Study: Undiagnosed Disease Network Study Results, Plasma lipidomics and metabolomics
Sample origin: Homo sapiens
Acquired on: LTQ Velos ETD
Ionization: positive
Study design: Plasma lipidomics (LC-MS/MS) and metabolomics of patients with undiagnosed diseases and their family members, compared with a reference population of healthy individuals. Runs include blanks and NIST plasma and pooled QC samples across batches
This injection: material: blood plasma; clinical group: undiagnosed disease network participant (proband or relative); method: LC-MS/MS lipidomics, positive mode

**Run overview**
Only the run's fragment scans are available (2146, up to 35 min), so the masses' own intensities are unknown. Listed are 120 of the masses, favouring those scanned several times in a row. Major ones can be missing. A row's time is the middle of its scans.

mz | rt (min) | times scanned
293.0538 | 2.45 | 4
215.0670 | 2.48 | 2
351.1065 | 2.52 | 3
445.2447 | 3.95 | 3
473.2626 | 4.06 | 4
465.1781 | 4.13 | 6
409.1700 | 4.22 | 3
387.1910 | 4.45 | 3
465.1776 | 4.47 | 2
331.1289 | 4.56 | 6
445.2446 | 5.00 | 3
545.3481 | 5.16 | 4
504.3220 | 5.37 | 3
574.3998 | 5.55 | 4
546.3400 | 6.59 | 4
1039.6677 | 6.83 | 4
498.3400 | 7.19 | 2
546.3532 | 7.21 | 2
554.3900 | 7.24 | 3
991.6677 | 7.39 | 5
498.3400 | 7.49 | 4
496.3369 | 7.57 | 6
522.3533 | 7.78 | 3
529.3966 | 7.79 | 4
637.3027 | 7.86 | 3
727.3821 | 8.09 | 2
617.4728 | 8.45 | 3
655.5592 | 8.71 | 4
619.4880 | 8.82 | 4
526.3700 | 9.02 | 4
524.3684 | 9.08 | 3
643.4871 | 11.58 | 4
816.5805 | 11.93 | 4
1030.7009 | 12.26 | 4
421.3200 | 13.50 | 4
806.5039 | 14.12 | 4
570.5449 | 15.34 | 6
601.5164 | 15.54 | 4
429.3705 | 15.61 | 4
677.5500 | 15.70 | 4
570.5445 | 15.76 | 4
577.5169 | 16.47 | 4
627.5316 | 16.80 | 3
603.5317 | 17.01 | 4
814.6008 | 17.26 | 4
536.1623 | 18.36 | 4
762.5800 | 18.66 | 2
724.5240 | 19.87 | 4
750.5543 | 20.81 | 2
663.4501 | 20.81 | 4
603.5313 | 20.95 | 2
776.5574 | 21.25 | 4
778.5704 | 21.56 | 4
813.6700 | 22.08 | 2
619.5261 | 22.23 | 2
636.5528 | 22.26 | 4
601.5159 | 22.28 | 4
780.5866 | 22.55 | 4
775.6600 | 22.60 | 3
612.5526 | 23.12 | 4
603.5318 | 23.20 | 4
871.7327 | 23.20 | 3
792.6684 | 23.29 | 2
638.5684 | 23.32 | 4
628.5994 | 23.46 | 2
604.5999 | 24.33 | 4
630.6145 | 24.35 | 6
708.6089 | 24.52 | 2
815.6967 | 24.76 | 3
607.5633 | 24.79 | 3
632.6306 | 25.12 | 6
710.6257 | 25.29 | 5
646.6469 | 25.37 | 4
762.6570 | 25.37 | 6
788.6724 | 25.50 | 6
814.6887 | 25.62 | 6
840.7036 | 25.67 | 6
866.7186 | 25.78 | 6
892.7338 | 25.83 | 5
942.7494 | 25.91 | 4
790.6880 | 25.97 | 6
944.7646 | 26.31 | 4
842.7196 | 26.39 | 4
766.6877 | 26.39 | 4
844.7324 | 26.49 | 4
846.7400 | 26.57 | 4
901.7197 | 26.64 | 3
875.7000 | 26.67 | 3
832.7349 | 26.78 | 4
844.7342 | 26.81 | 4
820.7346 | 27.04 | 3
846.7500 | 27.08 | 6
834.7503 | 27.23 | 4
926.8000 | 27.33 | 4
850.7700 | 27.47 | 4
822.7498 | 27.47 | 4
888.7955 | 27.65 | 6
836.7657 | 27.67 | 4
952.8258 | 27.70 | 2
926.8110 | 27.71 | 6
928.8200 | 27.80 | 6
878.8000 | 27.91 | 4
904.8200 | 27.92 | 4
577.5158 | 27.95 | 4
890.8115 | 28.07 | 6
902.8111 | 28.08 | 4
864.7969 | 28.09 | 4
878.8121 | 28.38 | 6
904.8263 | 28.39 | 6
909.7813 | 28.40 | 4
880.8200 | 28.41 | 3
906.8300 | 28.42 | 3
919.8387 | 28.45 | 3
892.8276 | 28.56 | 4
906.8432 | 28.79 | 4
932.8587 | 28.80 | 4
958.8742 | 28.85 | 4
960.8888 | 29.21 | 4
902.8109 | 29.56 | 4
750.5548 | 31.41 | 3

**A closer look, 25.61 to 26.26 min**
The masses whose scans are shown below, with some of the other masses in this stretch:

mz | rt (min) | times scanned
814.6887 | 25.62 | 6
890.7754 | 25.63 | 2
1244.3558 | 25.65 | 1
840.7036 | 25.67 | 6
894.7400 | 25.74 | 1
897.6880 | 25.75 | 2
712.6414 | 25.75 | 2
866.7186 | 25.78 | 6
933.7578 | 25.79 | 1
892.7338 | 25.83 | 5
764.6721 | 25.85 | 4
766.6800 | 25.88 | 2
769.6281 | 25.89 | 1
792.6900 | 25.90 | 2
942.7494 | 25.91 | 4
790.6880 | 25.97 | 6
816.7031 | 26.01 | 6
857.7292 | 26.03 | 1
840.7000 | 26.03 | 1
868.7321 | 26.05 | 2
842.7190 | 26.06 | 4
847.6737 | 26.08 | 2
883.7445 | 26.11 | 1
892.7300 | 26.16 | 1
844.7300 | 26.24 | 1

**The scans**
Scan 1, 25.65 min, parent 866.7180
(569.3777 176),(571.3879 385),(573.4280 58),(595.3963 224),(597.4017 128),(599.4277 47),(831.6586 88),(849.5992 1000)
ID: Tentative composition C55H96NO6+. Much of the strong signal is not assigned to this ion.

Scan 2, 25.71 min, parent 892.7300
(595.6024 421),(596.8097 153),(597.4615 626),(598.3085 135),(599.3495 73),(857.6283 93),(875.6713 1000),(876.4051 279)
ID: Tentative composition C57H98NO6+. This scan alone may not settle the call. Much of the strong signal is not assigned to this ion.

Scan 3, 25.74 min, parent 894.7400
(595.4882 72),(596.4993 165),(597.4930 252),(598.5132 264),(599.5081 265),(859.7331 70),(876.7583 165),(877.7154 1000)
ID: Tentative composition C57H98NO6+. The selected precursor is its M+2 isotope peak. Estimated probability 0.83.

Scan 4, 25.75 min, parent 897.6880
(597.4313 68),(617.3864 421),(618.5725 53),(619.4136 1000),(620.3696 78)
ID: Ion formula C57H94NaO6+; adduct and structure open. This scan alone may not settle the call.

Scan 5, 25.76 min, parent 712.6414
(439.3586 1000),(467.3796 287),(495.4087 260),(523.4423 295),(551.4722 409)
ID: Tentative composition C43H86NO6+. Much of the strong signal is not assigned to this ion.

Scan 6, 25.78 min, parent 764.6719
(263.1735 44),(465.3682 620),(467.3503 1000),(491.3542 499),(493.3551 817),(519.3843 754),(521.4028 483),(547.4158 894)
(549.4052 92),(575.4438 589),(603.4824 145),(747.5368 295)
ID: Ion formula C47H90NO6+; adduct and structure open. This scan alone may not settle the call. Much of the strong signal is not assigned to this ion.

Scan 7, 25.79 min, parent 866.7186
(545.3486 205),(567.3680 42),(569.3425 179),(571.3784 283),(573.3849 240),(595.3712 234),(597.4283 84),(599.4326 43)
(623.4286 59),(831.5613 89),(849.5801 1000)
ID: Tentative composition C55H96NO6+. Much of the strong signal is not assigned to this ion.

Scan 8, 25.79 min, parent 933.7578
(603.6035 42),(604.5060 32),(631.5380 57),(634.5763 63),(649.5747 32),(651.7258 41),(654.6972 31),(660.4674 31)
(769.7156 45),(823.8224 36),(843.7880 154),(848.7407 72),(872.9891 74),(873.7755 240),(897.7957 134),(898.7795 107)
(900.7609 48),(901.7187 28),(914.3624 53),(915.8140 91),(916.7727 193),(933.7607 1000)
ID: Tentative composition C59H101N2O6+. Another ion of the same compound would help confirm this.

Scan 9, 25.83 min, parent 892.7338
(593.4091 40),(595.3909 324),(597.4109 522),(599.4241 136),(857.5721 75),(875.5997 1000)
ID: Tentative composition C57H98NO6+. Much of the strong signal is not assigned to this ion.

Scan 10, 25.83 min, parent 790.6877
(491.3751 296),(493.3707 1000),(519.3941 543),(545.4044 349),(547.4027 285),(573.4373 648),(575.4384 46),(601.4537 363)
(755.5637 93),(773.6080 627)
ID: Tentative composition C49H92NO6+. Much of the strong signal is not assigned to this ion.

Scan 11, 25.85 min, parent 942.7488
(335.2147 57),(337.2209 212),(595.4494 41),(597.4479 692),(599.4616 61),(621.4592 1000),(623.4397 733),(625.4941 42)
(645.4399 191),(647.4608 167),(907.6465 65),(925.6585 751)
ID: Tentative composition C61H100NO6+. This scan alone may not settle the call. Much of the strong signal is not assigned to this ion.

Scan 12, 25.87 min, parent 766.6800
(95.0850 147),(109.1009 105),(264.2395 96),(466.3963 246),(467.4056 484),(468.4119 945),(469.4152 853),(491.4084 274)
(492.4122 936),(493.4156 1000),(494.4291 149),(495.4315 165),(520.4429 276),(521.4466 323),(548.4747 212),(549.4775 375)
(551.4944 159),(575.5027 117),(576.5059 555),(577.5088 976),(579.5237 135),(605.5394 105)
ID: Tentative composition C47H90NO6+. The selected precursor is its M+2 isotope peak.

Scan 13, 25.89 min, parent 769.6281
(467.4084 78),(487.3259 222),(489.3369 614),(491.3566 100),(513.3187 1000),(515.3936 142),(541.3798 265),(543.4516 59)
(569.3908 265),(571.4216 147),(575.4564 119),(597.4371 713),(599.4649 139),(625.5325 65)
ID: Ion formula C47H86NaO6+; adduct and structure open. This scan alone may not settle the call.

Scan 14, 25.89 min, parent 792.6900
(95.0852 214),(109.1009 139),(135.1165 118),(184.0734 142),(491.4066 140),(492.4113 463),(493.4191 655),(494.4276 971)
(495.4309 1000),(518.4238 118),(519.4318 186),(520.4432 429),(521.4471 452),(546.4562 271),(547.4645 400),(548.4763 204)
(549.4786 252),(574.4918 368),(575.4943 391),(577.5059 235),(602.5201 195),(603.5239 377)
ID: Low-mass fragments fit 135.1165 C10H15+, 109.1009 C8H13+, 95.0852 C7H11+.

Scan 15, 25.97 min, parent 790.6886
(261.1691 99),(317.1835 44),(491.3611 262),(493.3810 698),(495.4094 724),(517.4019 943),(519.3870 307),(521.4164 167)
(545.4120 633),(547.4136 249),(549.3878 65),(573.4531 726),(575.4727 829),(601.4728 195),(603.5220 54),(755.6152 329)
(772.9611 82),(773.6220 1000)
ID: Tentative composition C49H92NO6+. Much of the strong signal is not assigned to this ion.

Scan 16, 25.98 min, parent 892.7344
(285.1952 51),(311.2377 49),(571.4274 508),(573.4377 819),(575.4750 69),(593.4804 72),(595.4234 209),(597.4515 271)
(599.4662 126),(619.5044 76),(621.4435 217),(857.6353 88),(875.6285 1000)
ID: Tentative composition C57H98NO6+.

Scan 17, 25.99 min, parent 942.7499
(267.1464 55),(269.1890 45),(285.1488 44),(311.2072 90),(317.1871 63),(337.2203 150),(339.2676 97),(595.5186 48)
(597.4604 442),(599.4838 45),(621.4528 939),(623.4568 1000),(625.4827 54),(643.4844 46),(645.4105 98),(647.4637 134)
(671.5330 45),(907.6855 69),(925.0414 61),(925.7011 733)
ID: Tentative composition C61H100NO6+.

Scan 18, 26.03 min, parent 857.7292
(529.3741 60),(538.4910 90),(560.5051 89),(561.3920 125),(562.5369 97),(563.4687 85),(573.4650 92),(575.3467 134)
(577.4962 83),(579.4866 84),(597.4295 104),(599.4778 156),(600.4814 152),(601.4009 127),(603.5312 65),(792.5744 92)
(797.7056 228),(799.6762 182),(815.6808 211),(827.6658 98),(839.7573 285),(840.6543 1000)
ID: Tentative composition C53H97N2O6+. Another ion of the same compound would help confirm this.

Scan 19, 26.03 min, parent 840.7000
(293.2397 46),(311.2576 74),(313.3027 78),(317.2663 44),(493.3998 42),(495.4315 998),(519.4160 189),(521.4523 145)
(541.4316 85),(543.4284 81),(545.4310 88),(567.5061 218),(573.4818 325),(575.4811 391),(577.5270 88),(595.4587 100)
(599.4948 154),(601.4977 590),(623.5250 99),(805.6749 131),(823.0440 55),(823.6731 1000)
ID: Tentative composition C53H94NO6+. This scan alone may not settle the call.

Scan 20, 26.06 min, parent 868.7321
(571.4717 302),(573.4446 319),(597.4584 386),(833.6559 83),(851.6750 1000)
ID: Tentative composition C55H98NO6+. Much of the strong signal is not assigned to this ion.

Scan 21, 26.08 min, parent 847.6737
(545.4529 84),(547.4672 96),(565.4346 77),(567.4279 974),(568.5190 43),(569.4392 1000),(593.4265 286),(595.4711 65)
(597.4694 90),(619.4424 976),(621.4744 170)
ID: Ion formula C53H92NaO6+; adduct and structure open. This scan alone may not settle the call.

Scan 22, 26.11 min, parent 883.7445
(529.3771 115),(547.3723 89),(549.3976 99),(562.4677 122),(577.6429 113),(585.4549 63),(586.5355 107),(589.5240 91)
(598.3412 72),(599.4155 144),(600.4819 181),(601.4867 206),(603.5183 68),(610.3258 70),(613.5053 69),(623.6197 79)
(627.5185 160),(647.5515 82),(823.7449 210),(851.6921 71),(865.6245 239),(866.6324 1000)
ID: Tentative composition C55H99N2O6+. Another ion of the same compound would help confirm this.

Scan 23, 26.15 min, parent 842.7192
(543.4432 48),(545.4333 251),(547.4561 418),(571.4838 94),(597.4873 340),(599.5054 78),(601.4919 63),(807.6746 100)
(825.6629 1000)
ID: Ion formula C53H96NO6+; adduct and structure open. Much of the strong signal is not assigned to this ion.

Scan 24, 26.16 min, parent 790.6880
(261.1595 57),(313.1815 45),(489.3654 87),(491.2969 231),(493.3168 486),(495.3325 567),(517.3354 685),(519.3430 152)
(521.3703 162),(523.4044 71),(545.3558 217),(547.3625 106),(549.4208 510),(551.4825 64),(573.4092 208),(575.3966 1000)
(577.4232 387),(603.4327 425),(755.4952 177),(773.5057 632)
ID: Tentative composition C49H92NO6+. Much of the strong signal is not assigned to this ion.

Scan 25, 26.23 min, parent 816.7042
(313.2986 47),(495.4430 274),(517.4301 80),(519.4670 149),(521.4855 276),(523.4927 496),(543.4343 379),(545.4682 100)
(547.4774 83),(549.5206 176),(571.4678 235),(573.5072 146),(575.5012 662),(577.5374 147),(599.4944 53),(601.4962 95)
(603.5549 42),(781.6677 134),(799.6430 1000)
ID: Ion formula C51H94NO6+; adduct and structure open. Estimated probability 0.91. Likely class: Glycerolipids.
Annotated peaks:
781.6677: C51H89O5+ (loss of H2O + NH3)
603.5549: C36H75O6+
575.5012: C37H67O4+
573.5072: C34H69O6+
571.4678: C37H63O4+
549.5206: C36H69O3+
495.4430: C34H57NO+•

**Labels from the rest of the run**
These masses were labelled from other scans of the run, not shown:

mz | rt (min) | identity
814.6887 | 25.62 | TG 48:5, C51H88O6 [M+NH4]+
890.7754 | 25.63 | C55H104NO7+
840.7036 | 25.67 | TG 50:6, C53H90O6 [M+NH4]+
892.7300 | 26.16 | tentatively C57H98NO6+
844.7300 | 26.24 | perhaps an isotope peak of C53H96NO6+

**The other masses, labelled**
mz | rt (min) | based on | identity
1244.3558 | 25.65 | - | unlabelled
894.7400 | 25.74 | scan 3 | perhaps an isotope peak of C57H98NO6+
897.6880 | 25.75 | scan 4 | probably C57H94NaO6+
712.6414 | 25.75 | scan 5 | tentatively C43H86NO6+ (the spectrum may be mixed)
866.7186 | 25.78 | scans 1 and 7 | tentatively C55H96NO6+ (the spectrum may be mixed)
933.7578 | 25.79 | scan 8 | tentatively C59H101N2O6+
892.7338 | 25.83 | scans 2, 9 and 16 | tentatively C57H98NO6+ (the spectrum may be mixed)
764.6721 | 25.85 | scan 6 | probably C47H90NO6+ (the spectrum may be mixed)
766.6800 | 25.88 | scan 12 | perhaps an isotope peak of C47H90NO6+
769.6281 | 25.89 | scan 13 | probably C47H86NaO6+
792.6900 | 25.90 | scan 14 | unlabelled
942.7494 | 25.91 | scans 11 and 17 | tentatively C61H100NO6+ (the spectrum may be mixed)
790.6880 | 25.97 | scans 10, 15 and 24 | tentatively C49H92NO6+ (the spectrum may be mixed)
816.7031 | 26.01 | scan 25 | C51H94NO6+
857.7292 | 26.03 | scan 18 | tentatively C53H97N2O6+
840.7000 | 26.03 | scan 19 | tentatively C53H94NO6+
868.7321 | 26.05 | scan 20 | tentatively C55H98NO6+ (the spectrum may be mixed)
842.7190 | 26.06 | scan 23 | probably C53H96NO6+ (the spectrum may be mixed)
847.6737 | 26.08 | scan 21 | probably C53H92NaO6+
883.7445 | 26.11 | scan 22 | tentatively C55H99N2O6+